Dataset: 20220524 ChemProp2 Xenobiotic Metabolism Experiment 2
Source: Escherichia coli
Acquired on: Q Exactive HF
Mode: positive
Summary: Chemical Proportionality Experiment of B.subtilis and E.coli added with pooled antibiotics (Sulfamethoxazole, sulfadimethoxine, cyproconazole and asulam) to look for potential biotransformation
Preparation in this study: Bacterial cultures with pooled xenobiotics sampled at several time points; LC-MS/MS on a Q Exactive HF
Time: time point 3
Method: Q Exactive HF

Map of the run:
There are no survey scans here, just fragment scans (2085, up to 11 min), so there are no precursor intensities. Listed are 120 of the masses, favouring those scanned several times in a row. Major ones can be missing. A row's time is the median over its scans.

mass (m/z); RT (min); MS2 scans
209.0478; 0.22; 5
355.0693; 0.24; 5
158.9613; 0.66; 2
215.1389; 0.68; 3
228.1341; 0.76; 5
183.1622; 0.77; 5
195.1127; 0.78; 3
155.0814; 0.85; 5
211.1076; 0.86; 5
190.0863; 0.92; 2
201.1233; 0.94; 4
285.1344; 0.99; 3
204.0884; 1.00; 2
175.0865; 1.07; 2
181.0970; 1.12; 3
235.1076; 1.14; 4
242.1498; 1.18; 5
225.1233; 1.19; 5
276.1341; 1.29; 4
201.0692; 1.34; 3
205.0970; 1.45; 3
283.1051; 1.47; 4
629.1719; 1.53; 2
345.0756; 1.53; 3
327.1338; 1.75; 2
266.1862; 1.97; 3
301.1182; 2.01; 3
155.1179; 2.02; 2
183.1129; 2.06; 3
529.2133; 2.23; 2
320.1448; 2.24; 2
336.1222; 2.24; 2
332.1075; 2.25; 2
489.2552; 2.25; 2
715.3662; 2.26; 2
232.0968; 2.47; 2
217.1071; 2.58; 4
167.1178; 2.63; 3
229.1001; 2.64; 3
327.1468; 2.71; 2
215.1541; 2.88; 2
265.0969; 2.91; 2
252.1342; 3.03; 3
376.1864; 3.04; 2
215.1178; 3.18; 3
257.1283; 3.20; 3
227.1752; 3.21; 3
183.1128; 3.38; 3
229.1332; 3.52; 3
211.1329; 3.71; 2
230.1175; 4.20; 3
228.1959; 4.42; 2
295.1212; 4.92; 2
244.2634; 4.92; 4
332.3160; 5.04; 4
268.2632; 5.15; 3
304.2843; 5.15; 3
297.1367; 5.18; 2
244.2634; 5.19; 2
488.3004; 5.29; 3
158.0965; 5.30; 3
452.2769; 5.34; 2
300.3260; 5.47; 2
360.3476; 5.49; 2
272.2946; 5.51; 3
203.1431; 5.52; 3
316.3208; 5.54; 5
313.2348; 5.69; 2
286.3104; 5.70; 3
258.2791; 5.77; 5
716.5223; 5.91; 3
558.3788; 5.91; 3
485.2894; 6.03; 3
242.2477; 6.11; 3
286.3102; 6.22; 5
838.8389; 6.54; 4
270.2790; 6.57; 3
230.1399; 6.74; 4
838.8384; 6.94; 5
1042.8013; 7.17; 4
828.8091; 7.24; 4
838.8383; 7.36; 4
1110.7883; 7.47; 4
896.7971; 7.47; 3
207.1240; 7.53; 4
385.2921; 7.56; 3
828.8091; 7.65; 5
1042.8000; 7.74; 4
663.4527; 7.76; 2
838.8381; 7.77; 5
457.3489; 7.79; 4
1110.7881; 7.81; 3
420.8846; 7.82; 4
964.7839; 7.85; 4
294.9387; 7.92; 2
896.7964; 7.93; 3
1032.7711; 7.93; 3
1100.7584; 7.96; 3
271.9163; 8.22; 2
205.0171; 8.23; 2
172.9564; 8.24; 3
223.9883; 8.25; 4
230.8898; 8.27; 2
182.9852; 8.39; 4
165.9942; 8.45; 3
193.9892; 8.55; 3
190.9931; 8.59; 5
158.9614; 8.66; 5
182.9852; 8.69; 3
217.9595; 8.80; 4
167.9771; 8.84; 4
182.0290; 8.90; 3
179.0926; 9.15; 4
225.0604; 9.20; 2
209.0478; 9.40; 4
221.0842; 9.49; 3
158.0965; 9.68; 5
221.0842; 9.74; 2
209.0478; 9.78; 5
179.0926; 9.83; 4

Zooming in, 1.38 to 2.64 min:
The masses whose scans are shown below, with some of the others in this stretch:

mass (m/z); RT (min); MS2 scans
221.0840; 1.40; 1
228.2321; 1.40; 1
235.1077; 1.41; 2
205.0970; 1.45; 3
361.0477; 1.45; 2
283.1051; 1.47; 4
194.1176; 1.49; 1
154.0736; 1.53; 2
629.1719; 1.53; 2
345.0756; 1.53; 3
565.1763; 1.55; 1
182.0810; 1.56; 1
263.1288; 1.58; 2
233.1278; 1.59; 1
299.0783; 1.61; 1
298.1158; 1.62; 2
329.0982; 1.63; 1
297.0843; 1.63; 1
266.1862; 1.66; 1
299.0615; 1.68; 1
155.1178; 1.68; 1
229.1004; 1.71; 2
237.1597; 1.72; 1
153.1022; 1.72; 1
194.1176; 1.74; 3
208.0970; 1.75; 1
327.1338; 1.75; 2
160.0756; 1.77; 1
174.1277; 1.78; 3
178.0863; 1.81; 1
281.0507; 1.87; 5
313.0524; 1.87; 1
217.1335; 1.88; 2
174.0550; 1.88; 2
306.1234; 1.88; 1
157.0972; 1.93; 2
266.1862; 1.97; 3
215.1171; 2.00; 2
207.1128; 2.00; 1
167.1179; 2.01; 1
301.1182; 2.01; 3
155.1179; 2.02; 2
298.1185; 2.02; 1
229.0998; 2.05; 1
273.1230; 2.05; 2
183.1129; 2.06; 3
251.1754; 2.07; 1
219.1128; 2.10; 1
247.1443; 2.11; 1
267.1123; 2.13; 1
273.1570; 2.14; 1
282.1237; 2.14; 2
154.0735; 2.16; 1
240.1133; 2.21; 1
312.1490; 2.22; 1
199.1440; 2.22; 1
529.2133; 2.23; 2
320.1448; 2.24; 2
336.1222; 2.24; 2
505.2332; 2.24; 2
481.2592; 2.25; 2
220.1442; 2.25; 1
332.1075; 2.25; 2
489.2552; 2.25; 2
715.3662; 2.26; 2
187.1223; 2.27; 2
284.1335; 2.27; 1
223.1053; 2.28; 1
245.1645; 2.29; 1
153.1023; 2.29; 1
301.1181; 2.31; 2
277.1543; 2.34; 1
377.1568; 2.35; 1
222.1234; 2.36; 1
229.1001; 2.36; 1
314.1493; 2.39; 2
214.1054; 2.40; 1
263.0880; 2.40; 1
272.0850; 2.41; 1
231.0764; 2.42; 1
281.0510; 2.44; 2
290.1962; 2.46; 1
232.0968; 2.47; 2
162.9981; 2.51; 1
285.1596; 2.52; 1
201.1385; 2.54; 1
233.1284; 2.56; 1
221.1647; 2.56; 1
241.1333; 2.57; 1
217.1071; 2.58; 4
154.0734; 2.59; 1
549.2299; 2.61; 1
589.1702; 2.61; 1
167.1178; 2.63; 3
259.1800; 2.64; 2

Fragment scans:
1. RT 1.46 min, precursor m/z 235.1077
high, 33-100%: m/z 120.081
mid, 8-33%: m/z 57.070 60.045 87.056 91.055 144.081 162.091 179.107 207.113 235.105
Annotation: Precursor loses CO to 207.113. [M+H]+ of C12H14N2O3; a weak lead is CYCLO(-PHE-SER), O=C1NC(Cc2ccccc2)C(=O)NC1CO or something close to it. Class: Carboxylic acids and derivatives.

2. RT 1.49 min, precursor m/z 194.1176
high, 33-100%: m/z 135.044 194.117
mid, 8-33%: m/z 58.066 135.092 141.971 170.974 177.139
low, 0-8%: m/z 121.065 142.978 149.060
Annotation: Precursor loses C3H9N to 135.044. Ion C11H16NO2+, likely [M+H]+ of C11H15NO2; structure open. A better scan would help confirm this.

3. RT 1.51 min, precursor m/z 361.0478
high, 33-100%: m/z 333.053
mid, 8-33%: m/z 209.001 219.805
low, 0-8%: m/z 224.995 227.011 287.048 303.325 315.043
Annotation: Precursor loses CO to 333.053. Formula candidates: C12H19NaO7PS+, score 0.11; C18H14ClO6+, score 0.08.

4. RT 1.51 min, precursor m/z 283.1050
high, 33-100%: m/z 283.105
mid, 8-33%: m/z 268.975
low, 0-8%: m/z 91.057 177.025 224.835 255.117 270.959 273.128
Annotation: The ion is C14H16N2NaO3+. Another ion of the same compound would help confirm this.

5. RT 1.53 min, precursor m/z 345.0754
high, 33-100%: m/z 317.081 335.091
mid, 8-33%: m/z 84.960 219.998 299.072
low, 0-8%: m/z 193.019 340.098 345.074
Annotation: Precursor loses CO to 317.081. Tentative composition C21H13O5+.

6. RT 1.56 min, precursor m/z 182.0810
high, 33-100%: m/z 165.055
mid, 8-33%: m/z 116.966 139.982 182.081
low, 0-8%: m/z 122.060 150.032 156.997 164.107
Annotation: Fragments: 165.055 C9H9O3+, 122.060 C7H8NO+. The ion is C9H12NO3+.

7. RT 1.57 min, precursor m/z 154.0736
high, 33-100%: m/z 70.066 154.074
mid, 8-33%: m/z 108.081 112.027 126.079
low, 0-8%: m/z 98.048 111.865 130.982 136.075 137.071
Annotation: Precursor loses CO to 126.079, C3H6 to 112.027. Small ions: 137.071 C7H9N2O+, 108.081 C7H10N+.

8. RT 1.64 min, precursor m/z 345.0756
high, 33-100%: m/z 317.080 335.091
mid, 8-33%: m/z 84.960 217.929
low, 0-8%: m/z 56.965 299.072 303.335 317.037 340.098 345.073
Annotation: Precursor loses CO to 317.080. Tentative composition C21H13O5+. Some main peaks are unassigned, so the spectrum may be mixed.

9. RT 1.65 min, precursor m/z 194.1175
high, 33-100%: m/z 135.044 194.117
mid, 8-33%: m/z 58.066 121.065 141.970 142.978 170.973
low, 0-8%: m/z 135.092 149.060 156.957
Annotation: Precursor loses C3H9N to 135.044. The ion is C11H16NO2+. A better scan would help confirm this.

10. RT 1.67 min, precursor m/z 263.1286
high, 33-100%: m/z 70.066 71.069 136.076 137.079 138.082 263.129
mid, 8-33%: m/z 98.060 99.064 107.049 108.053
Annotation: Small ions: 107.049 C7H7O+, 98.060 C5H8NO+, 70.066 C4H8N+.

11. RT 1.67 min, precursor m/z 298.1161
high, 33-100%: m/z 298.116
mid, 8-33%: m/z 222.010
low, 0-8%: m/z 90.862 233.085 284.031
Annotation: The ion is C14H17N3NaO3+. Another ion of the same compound would help confirm this.

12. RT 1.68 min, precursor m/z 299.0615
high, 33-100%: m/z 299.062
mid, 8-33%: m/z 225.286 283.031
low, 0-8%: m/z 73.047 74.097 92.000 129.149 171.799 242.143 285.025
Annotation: Reads as metal adduct ion. A better scan would help confirm this.

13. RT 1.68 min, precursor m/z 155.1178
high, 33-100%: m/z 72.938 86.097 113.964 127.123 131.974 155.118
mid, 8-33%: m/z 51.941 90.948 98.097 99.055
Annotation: Precursor loses CO to 127.123, C4H8 to 99.055. The ion is C8H15N2O+. A better scan would help confirm this.

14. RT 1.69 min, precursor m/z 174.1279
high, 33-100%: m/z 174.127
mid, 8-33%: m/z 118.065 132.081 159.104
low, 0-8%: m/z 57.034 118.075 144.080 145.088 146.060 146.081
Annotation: Precursor loses C3H6 to 132.081, C4H8 to 118.065. Assigned product ions: 144.080 C10H10N+, 132.081 C9H10N+, 118.065 C8H8N+. Likely 2,2,4-Trimethyl-1,2-dihydroquinoline, CC1=CC(C)(C)Nc2ccccc21 (C12H15N, [M+H]+).
Ranked candidates for C12H15N [M+H]+: 0.77 2,2,4-Trimethyl-1,2-dihydroquinoline, CC1=CC(C)(C)Nc2ccccc21; 0.23 none of these

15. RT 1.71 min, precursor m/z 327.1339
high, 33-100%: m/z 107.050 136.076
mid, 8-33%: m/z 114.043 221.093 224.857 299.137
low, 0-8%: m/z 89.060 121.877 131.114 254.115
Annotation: Fragment formulas: 221.093 C11H13N2O3+, 136.076 C8H10NO+, 107.050 C7H7O+. [M+H]+ of C18H18N2O4; probably O=C1NC(Cc2ccc(O)cc2)C(=O)NC1Cc1ccc(O)cc1 or a near isomer.

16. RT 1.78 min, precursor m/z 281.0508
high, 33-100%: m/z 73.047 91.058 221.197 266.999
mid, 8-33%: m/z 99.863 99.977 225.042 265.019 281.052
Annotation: Reads as siloxane background ion.

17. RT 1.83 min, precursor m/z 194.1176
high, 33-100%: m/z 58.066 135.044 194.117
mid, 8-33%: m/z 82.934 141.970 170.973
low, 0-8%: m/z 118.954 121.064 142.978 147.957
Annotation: Precursor loses C3H9N to 135.044. The ion is C11H16NO2+. A better scan would help confirm this.

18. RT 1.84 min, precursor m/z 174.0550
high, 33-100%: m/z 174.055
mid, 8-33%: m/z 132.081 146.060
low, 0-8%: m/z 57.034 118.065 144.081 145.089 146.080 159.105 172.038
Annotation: Precursor loses CO to 146.060. Fragment formulas: 146.060 C9H8NO+, 118.065 C8H8N+. Tentative composition C10H8NO2+.

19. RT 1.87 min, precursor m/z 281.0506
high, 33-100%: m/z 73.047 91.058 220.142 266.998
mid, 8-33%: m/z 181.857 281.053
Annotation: Reads as siloxane background ion. A better scan would help confirm this.

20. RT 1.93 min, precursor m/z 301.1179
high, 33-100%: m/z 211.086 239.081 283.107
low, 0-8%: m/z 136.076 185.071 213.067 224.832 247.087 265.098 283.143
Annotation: Precursor loses H2O to 283.107. Fragment formulas: 283.107 C16H15N2O3+, 239.081 C14H11N2O2+. [M+H]+ of C16H16N2O4; best candidate, uncertain: 3,4,5-trihydroxy-1-(9H-pyrido[3,4-b]indol-1-yl)pentan-1-one, O=C(CC(O)C(O)CO)c1nccc2c1[nH]c1ccccc12.
Ranked candidates for C16H16N2O4 [M+H]+: 0.63 3,4,5-trihydroxy-1-(9H-pyrido[3,4-b]indol-1-yl)pentan-1-one, O=C(CC(O)C(O)CO)c1nccc2c1[nH]c1ccccc12; 0.03 3,4,5-trihydroxy-2-(9H-pyrido[3,4-b]indol-1-yl)pentanal, O=CC(c1nccc2c1[nH]c1ccccc12)C(O)C(O)CO; 0.34 none of these

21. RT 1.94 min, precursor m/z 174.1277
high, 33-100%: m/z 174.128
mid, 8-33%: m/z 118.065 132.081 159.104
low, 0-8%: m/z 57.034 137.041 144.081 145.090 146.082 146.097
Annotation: Precursor loses C2H4 to 146.097, C3H6 to 132.081, C4H8 to 118.065. Fragment formulas: 146.097 C10H12N+, 144.081 C10H10N+, 132.081 C9H10N+, 118.065 C8H8N+. [M+H]+ of C12H15N; best candidate, uncertain: 2,2,4-Trimethyl-1,2-dihydroquinoline, CC1=CC(C)(C)Nc2ccccc21.
Ranked candidates for C12H15N [M+H]+: 0.51 2,2,4-Trimethyl-1,2-dihydroquinoline, CC1=CC(C)(C)Nc2ccccc21; 0.49 none of these

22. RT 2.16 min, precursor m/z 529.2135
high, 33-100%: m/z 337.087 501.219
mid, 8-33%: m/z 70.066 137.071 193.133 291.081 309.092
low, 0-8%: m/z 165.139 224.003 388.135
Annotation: Fragment formulas: 501.219 C23H30FN8O2S+, 70.066 C4H8N+. Level 4: C24H29FN8O3S | [M+H]+.

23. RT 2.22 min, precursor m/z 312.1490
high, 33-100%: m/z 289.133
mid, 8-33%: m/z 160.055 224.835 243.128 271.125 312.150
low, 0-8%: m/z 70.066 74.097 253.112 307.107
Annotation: Small ions: 74.097 C4H12N+, 70.066 C4H8N+.

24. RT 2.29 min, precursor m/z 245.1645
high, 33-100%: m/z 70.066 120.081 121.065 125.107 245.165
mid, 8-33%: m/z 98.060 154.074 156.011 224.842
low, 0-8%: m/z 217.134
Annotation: Peaks explained: 125.107 C7H13N2+, 121.065 C8H9O+. Level 4: C15H21N2O+.

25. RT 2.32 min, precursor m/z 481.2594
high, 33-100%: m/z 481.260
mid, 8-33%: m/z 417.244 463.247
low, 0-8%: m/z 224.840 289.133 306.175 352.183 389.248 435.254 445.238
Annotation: Precursor loses 2 H2O to 445.238, CH2O2 to 435.254, CH2O2 + H2O to 417.244.

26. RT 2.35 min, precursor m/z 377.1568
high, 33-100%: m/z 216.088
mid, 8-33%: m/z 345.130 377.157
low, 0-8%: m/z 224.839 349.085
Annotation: Precursor loses CH4O to 345.130. Peaks explained: 345.130 C15H17N6O4+, 216.088 C10H10N5O+. Likely COC(=O)NC(CCc1c(C)nc2n(C)c3nc[nH]c3c(=O)n12)C(=O)OC (C16H20N6O5, [M+H]+).
Ranked candidates for C16H20N6O5 [M+H]+: 0.74 COC(=O)NC(CCc1c(C)nc2n(C)c3nc[nH]c3c(=O)n12)C(=O)OC; 0.26 none of these

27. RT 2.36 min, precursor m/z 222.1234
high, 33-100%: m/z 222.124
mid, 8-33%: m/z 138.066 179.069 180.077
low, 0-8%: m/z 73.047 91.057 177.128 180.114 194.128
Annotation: Precursor loses CO to 194.128, C2H2O to 180.114, C3H6 to 180.077. Tentative composition C11H16N3O2+. Another ion of the same compound would help confirm this.

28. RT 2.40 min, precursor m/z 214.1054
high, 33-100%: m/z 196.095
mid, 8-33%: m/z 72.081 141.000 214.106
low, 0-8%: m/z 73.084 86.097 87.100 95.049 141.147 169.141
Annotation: Precursor loses H2O to 196.095. Small ions: 86.097 C5H12N+. Formula candidates: C8H17NNaO4+, score 0.09.

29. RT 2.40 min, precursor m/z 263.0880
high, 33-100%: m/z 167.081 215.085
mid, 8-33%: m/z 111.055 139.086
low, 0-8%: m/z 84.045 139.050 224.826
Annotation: Precursor loses CH4S to 215.085. Fragments: 215.085 C9H15N2O2S+, 167.081 C8H11N2O2+, 139.086 C7H11N2O+, 111.055 C5H7N2O+. [M+H]+ of C10H18N2O2S2; a weak lead is 3,6-bis(2-methylsulfanylethyl)piperazine-2,5-dione, CSCCC1NC(=O)C(CCSC)NC1=O or something close to it. Class: Carboxylic acids and derivatives.

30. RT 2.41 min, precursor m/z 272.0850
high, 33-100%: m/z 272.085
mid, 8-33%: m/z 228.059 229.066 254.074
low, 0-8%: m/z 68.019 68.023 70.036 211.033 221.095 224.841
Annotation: Precursor loses H2O to 254.074. Ion C14H14N3OS+, likely [M+H]+ of C14H13N3OS; structure open.

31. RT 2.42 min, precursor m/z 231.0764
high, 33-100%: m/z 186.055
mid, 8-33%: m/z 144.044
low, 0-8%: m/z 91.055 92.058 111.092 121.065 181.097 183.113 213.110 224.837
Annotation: Fragments: 186.055 C11H8NO2+, 144.044 C9H6NO+, 121.065 C8H9O+. Ion C12H11N2O3+, likely [M+H]+ of C12H10N2O3; structure open.

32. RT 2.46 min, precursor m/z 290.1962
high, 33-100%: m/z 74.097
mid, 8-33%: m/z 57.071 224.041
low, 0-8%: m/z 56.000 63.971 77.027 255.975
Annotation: Fragment formulas: 74.097 C4H12N+, 57.071 C4H9+. Tentative composition C14H28NO5+.

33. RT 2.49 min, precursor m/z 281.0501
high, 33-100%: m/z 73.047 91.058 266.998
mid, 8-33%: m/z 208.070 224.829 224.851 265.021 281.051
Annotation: Reads as siloxane background ion.

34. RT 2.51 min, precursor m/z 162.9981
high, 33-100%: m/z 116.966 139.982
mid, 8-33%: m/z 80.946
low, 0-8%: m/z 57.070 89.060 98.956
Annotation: Reads as inorganic or metal-containing ion.

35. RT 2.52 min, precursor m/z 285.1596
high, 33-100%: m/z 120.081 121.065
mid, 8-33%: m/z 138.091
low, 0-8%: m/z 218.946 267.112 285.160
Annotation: Assigned ions: 121.065 C8H9O+, 120.081 C8H10N+. [M+H]+ of C17H20N2O2; best candidate, uncertain: 2-amino-N-[2-(4-hydroxyphenyl)ethyl]-3-phenylpropanamide, NC(Cc1ccccc1)C(=O)NCCc1ccc(O)cc1.
Ranked candidates for C17H20N2O2 [M+H]+: 0.63 2-amino-N-[2-(4-hydroxyphenyl)ethyl]-3-phenylpropanamide, NC(Cc1ccccc1)C(=O)NCCc1ccc(O)cc1; 0.37 none of these

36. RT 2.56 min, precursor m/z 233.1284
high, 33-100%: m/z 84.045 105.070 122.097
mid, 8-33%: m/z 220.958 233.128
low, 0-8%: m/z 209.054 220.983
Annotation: Assigned ions: 105.070 C8H9+, 84.045 C4H6NO+. Likely 5-oxo-N-(2-phenylethyl)pyrrolidine-2-carboxamide, O=C1CCC(C(=O)NCCc2ccccc2)N1 (C13H16N2O2, [M+H]+).
Ranked candidates for C13H16N2O2 [M+H]+: 0.75 5-oxo-N-(2-phenylethyl)pyrrolidine-2-carboxamide, O=C1CCC(C(=O)NCCc2ccccc2)N1; 0.25 none of these

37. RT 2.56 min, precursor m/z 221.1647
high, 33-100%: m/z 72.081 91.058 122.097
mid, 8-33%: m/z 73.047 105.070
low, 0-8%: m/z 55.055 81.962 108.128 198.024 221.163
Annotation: Fragments: 122.097 C8H12N+, 72.081 C4H10N+. Likely 2-amino-3-methyl-N-(2-phenylethyl)butanamide, CC(C)C(N)C(=O)NCCc1ccccc1 (C13H20N2O, [M+H]+).
Ranked candidates for C13H20N2O [M+H]+: 0.72 2-amino-3-methyl-N-(2-phenylethyl)butanamide, CC(C)C(N)C(=O)NCCc1ccccc1; 0.28 none of these

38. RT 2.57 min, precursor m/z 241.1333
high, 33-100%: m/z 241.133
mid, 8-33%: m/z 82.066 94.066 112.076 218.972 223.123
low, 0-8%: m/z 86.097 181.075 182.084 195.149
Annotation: Precursor loses H2O to 223.123. Assigned ions: 223.123 C15H15N2+, 112.076 C6H10NO+, 94.066 C6H8N+, 82.066 C5H8N+. Ion C15H17N2O+, likely [M+H]+ of C15H16N2O; structure open.
Ranked candidates for C15H16N2O [M+H]+: 0.22 4-(9H-pyrido[3,4-b]indol-1-yl)butan-1-ol, OCCCCc1nccc2c1[nH]c1ccccc12; 0.03 CC(O)CCc1nccc2c1[nH]c1ccccc12 (in silico); 0.03 2-methyl-3-(9H-pyrido[3,4-b]indol-1-yl)propan-1-ol, CC(CO)Cc1nccc2c1[nH]c1ccccc12; 0.72 none of these

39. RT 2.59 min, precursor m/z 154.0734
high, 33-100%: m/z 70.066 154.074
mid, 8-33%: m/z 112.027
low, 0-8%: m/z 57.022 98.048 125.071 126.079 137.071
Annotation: Precursor loses C3H6 to 112.027. Small ions: 137.071 C7H9N2O+.

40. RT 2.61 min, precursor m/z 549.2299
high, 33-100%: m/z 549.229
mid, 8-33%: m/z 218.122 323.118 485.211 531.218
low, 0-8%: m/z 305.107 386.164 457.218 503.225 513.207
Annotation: Assigned ions: 531.218 C23H26F3N10O2+, 513.207 C23H24F3N10O+, 503.225 C22H26F3N10O+, 386.164 C17H18F2N9+. Formula C23H27F3N10O3 ([M+H]+), rings plus double bonds: 14. No structure assigned.

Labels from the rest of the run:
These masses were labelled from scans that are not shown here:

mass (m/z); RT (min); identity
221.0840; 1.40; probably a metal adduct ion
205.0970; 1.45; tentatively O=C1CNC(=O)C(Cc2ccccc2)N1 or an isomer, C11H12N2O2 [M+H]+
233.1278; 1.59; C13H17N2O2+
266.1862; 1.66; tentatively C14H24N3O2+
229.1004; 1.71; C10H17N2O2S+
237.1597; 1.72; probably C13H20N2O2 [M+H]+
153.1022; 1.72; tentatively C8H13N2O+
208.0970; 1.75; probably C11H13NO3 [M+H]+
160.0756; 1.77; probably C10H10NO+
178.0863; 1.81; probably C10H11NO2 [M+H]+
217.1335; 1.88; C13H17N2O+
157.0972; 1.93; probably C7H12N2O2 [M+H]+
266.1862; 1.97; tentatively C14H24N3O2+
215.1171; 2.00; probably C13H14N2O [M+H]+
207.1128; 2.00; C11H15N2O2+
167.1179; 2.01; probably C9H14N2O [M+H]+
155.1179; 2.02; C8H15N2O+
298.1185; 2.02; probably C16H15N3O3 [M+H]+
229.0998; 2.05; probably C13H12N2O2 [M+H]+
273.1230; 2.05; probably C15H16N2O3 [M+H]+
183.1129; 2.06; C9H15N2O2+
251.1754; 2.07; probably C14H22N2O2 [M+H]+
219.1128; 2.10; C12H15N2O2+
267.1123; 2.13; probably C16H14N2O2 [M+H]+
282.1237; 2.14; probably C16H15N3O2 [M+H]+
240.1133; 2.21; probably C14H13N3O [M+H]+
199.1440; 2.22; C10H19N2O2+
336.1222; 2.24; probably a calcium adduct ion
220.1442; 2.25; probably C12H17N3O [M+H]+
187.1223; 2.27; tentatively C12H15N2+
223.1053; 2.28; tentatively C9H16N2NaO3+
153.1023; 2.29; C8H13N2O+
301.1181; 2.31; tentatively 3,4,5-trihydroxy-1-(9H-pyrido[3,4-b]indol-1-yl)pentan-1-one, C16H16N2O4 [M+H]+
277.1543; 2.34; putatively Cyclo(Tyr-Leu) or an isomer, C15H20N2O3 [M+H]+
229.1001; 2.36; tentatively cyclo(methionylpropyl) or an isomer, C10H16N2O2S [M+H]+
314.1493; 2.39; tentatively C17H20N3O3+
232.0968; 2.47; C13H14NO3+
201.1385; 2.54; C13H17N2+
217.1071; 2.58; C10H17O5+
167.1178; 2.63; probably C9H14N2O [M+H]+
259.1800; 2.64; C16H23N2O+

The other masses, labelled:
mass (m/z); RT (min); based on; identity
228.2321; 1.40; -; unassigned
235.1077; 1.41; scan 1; tentatively CYCLO(-PHE-SER) or an isomer, C12H14N2O3 [M+H]+
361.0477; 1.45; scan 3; unassigned
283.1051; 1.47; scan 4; probably C14H16N2NaO3+
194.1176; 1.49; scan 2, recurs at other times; probably C11H15NO2 [M+H]+ (perhaps background, or a peak's tail)
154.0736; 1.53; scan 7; unassigned
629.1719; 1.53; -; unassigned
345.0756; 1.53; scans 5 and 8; tentatively C21H13O5+
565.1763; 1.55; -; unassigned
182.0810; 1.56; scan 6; C9H12NO3+
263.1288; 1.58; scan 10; unassigned
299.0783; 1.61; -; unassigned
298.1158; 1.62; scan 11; probably C14H17N3NaO3+
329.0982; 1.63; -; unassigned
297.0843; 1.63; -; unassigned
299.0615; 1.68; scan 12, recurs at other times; probably a metal adduct ion (perhaps background, or a peak's tail)
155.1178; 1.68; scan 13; probably C8H15N2O+
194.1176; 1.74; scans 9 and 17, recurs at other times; probably C11H16NO2+ (perhaps background, or a peak's tail)
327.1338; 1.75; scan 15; likely O=C1NC(Cc2ccc(O)cc2)C(=O)NC1Cc1ccc(O)cc1 or an isomer, C18H18N2O4 [M+H]+
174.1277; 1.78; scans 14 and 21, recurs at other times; likely 2,2,4-Trimethyl-1,2-dihydroquinoline, C12H15N [M+H]+, usually a lab contaminant (perhaps background, or a peak's tail)
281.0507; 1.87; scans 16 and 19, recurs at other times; probably a siloxane background ion (perhaps background, or a peak's tail)
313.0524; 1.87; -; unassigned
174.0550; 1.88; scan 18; tentatively C10H8NO2+
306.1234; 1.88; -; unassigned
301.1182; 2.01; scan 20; tentatively 3,4,5-trihydroxy-1-(9H-pyrido[3,4-b]indol-1-yl)pentan-1-one, C16H16N2O4 [M+H]+
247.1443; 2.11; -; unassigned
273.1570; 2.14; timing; probably [M+Na]+ of the molecule that gives 251.1754 (C14H22N2O2)
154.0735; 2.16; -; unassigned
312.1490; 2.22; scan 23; unassigned
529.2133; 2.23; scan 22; probably C24H29FN8O3S [M+H]+
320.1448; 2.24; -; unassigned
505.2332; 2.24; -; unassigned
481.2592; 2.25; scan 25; unassigned
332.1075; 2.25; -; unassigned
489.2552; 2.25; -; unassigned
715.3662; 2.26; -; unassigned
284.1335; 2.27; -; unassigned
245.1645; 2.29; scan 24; C15H21N2O+
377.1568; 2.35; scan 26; likely COC(=O)NC(CCc1c(C)nc2n(C)c3nc[nH]c3c(=O)n12)C(=O)OC, C16H20N6O5 [M+H]+
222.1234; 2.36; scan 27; tentatively C11H16N3O2+
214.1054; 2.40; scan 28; unassigned
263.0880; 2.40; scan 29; tentatively 3,6-bis(2-methylsulfanylethyl)piperazine-2,5-dione or an isomer, C10H18N2O2S2 [M+H]+
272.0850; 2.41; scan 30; probably C14H13N3OS [M+H]+
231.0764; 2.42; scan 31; probably C12H10N2O3 [M+H]+
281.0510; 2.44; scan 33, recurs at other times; probably a siloxane background ion (perhaps background, or a peak's tail)
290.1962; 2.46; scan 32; tentatively C14H28NO5+
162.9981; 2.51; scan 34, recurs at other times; probably an inorganic or metal-containing ion (perhaps background, or a peak's tail)
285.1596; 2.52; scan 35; tentatively 2-amino-N-[2-(4-hydroxyphenyl)ethyl]-3-phenylpropanamide, C17H20N2O2 [M+H]+
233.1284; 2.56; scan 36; likely 5-oxo-N-(2-phenylethyl)pyrrolidine-2-carboxamide, C13H16N2O2 [M+H]+
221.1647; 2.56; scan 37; likely 2-amino-3-methyl-N-(2-phenylethyl)butanamide, C13H20N2O [M+H]+
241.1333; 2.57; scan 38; probably C15H16N2O [M+H]+
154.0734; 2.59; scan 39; unassigned
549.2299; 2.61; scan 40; probably C23H27F3N10O3 [M+H]+
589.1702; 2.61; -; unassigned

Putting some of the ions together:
- At 2.07 min, 2 masses probably come from one molecule, C14H22N2O2: 251.1754 [M+H]+ and 273.1570 [M+Na]+.